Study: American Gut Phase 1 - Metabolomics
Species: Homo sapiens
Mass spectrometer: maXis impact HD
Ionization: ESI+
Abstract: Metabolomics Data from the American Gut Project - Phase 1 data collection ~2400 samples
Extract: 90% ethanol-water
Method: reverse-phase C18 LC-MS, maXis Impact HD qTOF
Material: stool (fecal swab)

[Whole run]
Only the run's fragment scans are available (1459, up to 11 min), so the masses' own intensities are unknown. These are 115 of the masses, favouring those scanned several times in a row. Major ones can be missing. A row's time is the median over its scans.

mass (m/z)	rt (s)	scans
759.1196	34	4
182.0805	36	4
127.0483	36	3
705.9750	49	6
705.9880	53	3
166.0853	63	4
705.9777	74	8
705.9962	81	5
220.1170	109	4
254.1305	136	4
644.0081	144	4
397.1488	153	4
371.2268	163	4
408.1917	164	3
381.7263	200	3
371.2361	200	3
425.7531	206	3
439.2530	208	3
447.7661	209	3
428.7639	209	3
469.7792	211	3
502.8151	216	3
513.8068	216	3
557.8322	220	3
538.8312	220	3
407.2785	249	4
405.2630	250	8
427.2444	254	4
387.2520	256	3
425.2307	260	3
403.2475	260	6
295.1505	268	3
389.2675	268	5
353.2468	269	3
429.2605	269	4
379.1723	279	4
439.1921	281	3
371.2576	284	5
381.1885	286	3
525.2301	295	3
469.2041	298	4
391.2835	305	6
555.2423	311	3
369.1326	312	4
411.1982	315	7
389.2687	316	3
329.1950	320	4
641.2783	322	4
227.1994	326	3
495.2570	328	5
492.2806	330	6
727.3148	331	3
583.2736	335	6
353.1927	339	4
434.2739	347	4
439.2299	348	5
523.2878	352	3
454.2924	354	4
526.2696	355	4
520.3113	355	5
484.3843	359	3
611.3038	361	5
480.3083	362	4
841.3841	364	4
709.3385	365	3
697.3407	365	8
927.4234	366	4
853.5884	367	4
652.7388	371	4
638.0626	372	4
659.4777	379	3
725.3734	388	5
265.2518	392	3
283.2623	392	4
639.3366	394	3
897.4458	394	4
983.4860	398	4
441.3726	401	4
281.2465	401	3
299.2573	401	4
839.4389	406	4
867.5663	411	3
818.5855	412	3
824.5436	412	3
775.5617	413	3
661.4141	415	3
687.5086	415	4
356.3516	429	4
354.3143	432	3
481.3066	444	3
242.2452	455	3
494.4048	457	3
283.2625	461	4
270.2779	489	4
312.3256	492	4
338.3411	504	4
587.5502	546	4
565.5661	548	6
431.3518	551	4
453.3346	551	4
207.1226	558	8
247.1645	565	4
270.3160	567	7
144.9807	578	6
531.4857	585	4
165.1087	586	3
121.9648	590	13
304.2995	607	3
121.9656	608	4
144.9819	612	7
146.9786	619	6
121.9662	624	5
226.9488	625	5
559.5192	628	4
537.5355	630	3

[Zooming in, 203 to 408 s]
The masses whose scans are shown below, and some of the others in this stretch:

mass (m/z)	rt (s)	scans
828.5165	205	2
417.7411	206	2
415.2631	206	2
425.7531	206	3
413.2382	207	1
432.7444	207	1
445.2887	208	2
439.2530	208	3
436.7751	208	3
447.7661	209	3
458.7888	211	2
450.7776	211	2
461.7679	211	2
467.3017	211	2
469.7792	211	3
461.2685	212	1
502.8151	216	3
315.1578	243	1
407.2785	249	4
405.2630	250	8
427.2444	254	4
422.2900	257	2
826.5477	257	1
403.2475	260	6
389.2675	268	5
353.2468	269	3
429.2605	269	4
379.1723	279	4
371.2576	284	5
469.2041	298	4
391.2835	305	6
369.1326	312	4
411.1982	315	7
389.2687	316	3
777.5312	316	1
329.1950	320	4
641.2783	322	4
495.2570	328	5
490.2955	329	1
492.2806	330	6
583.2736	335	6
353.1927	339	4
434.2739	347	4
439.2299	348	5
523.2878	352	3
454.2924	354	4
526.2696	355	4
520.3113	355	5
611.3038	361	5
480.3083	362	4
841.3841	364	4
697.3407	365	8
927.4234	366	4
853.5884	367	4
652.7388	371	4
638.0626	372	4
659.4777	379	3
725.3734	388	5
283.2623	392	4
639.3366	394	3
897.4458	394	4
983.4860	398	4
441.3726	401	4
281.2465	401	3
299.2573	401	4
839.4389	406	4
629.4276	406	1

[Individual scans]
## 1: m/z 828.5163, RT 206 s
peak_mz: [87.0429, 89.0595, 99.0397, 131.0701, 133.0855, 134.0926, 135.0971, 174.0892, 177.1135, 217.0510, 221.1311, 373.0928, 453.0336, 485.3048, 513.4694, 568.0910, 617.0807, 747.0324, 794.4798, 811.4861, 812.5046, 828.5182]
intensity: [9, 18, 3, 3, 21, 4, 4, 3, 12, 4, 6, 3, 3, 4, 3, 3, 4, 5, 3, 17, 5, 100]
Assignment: Tentative composition C36H78NO19+.

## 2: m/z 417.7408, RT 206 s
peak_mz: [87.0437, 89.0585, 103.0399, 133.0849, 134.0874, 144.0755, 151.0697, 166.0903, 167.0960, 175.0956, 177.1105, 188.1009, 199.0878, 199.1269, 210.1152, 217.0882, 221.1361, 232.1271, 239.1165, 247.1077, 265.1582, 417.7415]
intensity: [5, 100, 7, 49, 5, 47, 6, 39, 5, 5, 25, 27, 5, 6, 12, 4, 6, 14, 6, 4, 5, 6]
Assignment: Fragments with one fitting formula: 144.0755 C5H10N3O2+, 87.0437 C4H7O2+.

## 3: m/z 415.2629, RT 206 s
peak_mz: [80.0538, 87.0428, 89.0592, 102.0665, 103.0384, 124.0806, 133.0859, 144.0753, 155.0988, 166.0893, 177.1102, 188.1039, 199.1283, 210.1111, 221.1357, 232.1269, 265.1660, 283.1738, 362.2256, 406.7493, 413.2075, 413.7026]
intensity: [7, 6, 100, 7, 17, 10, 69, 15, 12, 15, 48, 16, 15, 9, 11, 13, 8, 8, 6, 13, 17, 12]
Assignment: Fragments with one fitting formula: 133.0859 C6H13O3+, 103.0384 C4H7O3+, 89.0592 C4H9O2+.

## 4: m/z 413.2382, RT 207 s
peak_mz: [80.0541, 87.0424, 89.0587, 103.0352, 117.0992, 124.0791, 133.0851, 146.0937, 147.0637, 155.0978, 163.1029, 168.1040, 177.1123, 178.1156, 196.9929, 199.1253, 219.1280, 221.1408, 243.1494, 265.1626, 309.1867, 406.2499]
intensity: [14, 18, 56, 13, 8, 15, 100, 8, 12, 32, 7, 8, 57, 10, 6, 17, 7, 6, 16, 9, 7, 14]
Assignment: Likely magnesium adduct ion: MgC15H39N3O6S+. Estimated probability 0.61.

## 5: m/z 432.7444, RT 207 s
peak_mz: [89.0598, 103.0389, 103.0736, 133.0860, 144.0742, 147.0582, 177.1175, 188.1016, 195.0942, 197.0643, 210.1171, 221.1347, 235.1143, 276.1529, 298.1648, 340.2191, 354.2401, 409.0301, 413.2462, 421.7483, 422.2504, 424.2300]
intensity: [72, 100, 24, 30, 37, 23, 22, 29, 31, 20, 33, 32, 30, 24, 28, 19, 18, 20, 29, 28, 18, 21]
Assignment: Fragments with one fitting formula: 133.0860 C6H13O3+, 103.0389 C4H7O3+, 89.0598 C4H9O2+.

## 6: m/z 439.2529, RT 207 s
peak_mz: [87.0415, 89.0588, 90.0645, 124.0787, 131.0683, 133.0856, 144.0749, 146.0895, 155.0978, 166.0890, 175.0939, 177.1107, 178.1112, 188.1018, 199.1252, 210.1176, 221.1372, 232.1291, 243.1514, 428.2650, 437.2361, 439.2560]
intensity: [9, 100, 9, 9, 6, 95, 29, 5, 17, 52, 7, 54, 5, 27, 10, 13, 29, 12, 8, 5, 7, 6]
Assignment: Tentative composition C20H39O10+. Another ion of the same compound would help confirm this. Estimated probability 0.65.
Peaks: 439.2560: C20H39O10+ (precursor) | 221.1372: C10H21O5+ | 177.1107: C8H17O4+ | 133.0856: C6H13O3+ | 89.0588: C4H9O2+

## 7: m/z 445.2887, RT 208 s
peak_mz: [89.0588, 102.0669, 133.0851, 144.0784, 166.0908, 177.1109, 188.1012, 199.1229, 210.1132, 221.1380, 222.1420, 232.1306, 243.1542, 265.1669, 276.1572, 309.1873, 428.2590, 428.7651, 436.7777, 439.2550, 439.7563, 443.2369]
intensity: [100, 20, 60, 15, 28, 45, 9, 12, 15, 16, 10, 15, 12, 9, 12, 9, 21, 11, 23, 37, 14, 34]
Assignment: Fragments with one fitting formula: 89.0588 C4H9O2+.

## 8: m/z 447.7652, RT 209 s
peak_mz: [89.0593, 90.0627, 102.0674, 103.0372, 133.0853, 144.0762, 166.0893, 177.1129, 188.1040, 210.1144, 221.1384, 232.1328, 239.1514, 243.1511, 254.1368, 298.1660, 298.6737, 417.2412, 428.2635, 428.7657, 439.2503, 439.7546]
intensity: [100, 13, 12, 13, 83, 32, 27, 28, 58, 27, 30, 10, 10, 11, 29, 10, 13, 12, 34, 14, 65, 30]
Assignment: Fragments with one fitting formula: 144.0762 C5H10N3O2+, 89.0593 C4H9O2+.

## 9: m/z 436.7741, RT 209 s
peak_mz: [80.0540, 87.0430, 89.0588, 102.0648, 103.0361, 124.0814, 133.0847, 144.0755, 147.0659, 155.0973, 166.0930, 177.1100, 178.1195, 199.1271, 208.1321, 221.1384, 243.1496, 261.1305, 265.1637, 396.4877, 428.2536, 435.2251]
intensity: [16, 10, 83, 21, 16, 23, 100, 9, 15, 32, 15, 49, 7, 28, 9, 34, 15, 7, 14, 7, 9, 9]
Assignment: Fragments with one fitting formula: 144.0755 C5H10N3O2+, 89.0588 C4H9O2+, 87.0430 C4H7O2+.

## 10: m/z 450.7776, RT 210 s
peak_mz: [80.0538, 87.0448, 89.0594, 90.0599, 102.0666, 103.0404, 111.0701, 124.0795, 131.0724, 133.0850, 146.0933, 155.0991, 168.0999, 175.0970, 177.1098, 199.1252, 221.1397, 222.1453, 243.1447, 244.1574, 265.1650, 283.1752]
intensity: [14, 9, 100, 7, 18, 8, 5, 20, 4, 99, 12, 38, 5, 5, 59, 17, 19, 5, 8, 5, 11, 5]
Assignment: Fragments with one fitting formula: 89.0594 C4H9O2+, 87.0448 C4H7O2+.

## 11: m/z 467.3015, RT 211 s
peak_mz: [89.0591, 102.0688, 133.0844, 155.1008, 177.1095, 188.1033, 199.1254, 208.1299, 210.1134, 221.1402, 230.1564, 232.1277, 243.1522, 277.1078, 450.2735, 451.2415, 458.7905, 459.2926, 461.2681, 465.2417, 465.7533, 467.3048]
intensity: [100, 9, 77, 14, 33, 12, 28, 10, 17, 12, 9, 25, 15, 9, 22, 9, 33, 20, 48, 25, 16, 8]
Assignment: Tentative composition C26H43O7+. This scan alone may not settle the call. Some main peaks are unassigned, so the spectrum may be mixed.

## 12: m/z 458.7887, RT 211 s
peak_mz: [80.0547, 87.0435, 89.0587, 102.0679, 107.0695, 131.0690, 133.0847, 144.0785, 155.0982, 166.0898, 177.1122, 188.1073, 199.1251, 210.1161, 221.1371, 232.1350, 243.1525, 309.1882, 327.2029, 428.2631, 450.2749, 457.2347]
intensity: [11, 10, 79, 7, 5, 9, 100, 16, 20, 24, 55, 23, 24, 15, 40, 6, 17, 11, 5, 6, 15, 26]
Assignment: Fragments with one fitting formula: 107.0695 C4H11O3+, 89.0587 C4H9O2+, 87.0435 C4H7O2+.

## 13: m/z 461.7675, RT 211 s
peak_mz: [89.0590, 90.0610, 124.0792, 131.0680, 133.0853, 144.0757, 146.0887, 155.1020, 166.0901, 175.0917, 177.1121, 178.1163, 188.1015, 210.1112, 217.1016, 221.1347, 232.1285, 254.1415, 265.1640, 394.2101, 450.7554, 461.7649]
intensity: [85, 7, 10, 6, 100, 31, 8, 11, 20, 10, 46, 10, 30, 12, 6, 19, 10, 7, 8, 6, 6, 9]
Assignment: Fragments with one fitting formula: 144.0757 C5H10N3O2+, 89.0590 C4H9O2+.

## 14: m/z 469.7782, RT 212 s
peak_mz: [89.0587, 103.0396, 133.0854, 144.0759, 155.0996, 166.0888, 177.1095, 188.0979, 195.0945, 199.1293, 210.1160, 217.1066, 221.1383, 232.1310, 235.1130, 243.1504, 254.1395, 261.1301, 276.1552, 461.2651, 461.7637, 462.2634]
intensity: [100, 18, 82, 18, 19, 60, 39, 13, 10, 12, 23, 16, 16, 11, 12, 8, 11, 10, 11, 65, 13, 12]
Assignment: Fragments with one fitting formula: 144.0759 C5H10N3O2+, 103.0396 C4H7O3+, 89.0587 C4H9O2+.

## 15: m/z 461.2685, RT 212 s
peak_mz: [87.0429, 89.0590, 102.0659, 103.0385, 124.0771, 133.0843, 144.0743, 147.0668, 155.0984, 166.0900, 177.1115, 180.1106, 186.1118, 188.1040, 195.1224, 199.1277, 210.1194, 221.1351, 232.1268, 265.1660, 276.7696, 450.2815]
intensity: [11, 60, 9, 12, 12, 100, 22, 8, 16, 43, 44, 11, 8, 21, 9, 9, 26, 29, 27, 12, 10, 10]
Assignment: Fragments with one fitting formula: 103.0385 C4H7O3+, 89.0590 C4H9O2+, 87.0429 C4H7O2+.

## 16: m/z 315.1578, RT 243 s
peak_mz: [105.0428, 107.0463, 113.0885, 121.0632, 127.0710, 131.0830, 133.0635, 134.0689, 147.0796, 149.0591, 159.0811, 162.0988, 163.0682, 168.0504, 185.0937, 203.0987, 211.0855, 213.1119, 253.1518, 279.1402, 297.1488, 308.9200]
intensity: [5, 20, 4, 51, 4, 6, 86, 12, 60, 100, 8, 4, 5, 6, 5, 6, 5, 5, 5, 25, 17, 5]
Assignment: Tentative composition C19H23O4+. The call may need more than this one scan.

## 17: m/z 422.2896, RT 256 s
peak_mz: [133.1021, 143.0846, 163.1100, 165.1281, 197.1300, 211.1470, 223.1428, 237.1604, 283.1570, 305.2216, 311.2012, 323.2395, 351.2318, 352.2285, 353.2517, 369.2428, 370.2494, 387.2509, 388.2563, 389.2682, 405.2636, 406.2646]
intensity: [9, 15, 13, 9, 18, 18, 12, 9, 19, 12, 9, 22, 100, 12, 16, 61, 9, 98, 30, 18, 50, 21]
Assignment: Likely 3a-7,12-diketo-cholanic-acid, CC(CCC(=O)O)C1CCC2C3C(=O)CC4CC(O)CCC4(C)C3CC(=O)C12C or a close isomer (C24H36O5, [M+NH4]+). Estimated probability 0.72. Class: Steroids and steroid derivatives.
Ranked candidates for C24H36O5 [M+NH4]+: 3a-7,12-diketo-cholanic-acid, CC(CCC(=O)O)C1CCC2C3C(=O)CC4CC(O)CCC4(C)C3CC(=O)C12C (0.37) | 3alpha-Hydroxy-1,7-dioxo-5beta-cholan-24-oic Acid, CC(CCC(=O)O)C1CCC2C3C(=O)CC4CC(O)CC(=O)C4(C)C3CCC12C (0.06) | CC12CCC(O)CC1CC(=O)C1(C)C2CC(=O)C2(C)C(CCCC(=O)O)CCC21 (0.03) | not listed (0.54)
Peaks: 405.2636: C24H37O5+ loss of NH3 | 387.2509: C24H35O4+ loss of H2O + NH3 | 369.2428: C24H33O3+ loss of 2 H2O + NH3 | 352.2285: C23H30NO2+ | 351.2318: C24H31O2+ | 311.2012: C21H27O2+ | 211.1470: C16H19+ | 165.1281: C11H17O+ | 143.0846: C11H11+

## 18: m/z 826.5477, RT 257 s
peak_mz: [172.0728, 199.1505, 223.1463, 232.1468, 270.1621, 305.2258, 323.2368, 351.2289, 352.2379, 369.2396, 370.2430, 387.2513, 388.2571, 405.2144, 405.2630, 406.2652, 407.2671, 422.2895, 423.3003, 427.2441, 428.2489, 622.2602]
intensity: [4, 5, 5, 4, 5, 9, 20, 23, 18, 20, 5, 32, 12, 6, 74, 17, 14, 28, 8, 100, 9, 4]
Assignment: Comes out with scan 17, and the two masses fit one molecule, C24H36O5, as [M+NH4]+ there and [2M+NH4]+ here. So this ion is probably C48H76NO10+.
Peaks: 422.2895: C24H40NO5+ | 405.2630: C24H37O5+ | 387.2513: C24H35O4+ | 369.2396: C24H33O3+ | 352.2379: C24H32O2+• | 323.2368: C23H31O+ | 305.2258: C23H29+

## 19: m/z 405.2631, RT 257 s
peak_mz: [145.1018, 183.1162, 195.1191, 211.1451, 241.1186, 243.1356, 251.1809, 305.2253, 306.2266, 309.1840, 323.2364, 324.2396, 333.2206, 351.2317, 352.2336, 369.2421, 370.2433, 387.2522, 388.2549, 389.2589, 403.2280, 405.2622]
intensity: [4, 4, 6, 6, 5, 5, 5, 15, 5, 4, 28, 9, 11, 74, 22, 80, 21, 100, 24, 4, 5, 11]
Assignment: 3a-7,12-diketo-cholanic-acid, C24H36O5, [M+H]+, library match (level 2). SMILES CC(CCC(=O)O)C1CCC2C3C(=O)CC4CC(O)CCC4(C)C3CC(=O)C12C. Belongs to Lipids and lipid-like molecules / Steroids and steroid derivatives.
Peaks: 405.2622: C24H37O5+ (precursor) | 387.2522: C24H35O4+ loss of H2O | 369.2421: C24H33O3+ loss of 2 H2O | 351.2317: C24H31O2+ loss of 3 H2O | 333.2206: C24H29O+ | 323.2364: C23H31O+ | 309.1840: C21H25O2+ | 305.2253: C23H29+

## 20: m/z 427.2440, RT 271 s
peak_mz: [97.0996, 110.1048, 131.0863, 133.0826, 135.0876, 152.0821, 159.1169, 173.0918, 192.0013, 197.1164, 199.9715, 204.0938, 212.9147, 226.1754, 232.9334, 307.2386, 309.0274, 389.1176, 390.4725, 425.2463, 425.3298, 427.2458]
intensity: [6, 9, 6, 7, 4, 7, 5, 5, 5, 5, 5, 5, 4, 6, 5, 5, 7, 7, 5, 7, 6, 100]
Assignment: This mass peaks at the same time as that of scan 17, and the two masses fit one molecule, C24H36O5, as [M+NH4]+ there and [M+Na]+ here. That would make the ion C24H36NaO5+.

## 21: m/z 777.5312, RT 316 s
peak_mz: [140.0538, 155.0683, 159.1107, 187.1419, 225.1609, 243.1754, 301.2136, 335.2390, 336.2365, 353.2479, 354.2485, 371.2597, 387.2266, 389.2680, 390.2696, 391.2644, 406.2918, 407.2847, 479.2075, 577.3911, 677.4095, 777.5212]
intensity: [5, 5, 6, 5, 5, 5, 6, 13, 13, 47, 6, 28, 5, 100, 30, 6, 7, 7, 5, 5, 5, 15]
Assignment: Tentative composition C48H73O8+. Estimated probability 0.89. Class: Steroids and steroid derivatives.
Peaks: 777.5212: C48H73O8+ (precursor) | 577.3911: C37H53O5+ | 479.2075: C28H31O7+ | 391.2644: C27H35O2+ | 389.2680: C24H37O4+ | 353.2479: C24H33O2+

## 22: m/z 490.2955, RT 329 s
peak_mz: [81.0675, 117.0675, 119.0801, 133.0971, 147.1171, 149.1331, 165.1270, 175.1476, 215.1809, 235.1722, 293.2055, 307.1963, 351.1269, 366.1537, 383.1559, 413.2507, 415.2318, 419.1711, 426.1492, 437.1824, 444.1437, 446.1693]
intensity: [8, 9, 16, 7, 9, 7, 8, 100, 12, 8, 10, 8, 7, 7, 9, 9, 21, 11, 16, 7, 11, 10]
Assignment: Tentative composition C28H44NO4S+. This scan alone may not settle the call.

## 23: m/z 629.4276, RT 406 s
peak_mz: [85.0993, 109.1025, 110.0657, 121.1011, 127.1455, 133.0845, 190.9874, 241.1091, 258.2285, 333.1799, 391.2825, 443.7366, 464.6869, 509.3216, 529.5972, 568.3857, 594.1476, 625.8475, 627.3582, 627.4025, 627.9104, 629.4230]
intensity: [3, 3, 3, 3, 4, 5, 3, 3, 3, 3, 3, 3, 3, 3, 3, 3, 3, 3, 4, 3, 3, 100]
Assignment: Tentative composition C34H61O10+. This scan alone may not settle the call.

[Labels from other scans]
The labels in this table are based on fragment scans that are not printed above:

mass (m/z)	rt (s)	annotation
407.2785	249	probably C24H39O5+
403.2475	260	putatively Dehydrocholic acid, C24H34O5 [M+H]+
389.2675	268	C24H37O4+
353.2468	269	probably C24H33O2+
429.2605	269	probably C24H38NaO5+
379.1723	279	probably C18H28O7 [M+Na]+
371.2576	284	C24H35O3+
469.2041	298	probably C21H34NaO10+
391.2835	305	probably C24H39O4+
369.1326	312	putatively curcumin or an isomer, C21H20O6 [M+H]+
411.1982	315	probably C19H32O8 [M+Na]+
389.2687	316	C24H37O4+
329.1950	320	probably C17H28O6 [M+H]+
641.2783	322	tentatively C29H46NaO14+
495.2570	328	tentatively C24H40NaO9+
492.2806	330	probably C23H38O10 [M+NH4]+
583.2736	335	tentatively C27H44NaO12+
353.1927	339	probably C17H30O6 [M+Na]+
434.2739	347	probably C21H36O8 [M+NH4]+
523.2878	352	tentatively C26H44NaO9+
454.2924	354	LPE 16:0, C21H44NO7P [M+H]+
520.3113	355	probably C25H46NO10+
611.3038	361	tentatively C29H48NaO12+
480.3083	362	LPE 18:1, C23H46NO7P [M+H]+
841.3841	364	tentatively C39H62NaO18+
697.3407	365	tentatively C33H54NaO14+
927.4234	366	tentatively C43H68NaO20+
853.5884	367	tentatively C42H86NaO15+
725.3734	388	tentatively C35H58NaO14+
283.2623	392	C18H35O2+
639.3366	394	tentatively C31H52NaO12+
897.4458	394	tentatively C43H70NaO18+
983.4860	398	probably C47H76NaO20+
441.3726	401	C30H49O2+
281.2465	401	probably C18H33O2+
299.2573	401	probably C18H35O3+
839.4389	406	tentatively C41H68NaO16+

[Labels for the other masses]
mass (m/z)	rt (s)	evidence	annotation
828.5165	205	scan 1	tentatively C36H78NO19+
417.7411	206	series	probably a PEG-type polymer or detergent, in a series 44.026 Da apart in neutral mass
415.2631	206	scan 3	unknown
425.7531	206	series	probably a PEG-type polymer or detergent, in a series 44.026 Da apart in neutral mass
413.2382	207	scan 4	probably a magnesium adduct ion
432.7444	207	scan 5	unknown
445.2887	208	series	probably a PEG-type polymer or detergent, in a series 44.026 Da apart in neutral mass
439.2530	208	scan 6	tentatively C20H39O10+
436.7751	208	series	probably a PEG-type polymer or detergent, in a series 44.026 Da apart in neutral mass
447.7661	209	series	probably a PEG-type polymer or detergent, in a series 44.026 Da apart in neutral mass
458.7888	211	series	probably a PEG-type polymer or detergent, in a series 44.026 Da apart in neutral mass
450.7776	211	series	probably a PEG-type polymer or detergent, in a series 44.026 Da apart in neutral mass
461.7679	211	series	probably a PEG-type polymer or detergent, in a series 44.026 Da apart in neutral mass
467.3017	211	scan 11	tentatively C26H43O7+ (the spectrum may be mixed), in a PEG-type series, so probably a contaminant
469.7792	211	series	probably a PEG-type polymer or detergent, in a series 44.026 Da apart in neutral mass
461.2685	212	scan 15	unknown
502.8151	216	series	probably a PEG-type polymer or detergent, in a series 44.026 Da apart in neutral mass
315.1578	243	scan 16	tentatively C19H23O4+
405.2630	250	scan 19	putatively 3a-7,12-diketo-cholanic-acid, C24H36O5 [M+H]+
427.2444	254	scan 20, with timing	probably [M+Na]+ of the molecule that gives 405.2630 (putatively 3a-7,12-diketo-cholanic-acid)
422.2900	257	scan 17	likely 3a-7,12-diketo-cholanic-acid or an isomer, C24H36O5 [M+NH4]+
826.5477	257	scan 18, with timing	probably [2M+NH4]+ of the molecule that gives 422.2900 (likely 3a-7,12-diketo-cholanic-acid or an isomer)
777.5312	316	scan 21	tentatively C48H73O8+
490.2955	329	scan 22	tentatively C28H44NO4S+
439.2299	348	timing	probably [M+Na]+ of the molecule that gives 434.2739 (C21H36O8)
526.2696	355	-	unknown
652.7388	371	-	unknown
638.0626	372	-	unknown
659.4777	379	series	probably a PEG-type polymer or detergent, in a series 44.026 Da apart in neutral mass
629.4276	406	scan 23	tentatively C34H61O10+

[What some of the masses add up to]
- At 250 s, 2 masses probably come from one molecule, putatively 3a-7,12-diketo-cholanic-acid (C24H36O5): 405.2630 [M+H]+ and 427.2444 [M+Na]+.
- At 257 s, 2 masses probably come from one molecule, likely 3a-7,12-diketo-cholanic-acid or an isomer (C24H36O5): 422.2900 [M+NH4]+ and 826.5477 [2M+NH4]+.
- At 347 s, 2 masses probably come from one molecule, C21H36O8: 434.2739 [M+NH4]+ and 439.2299 [M+Na]+.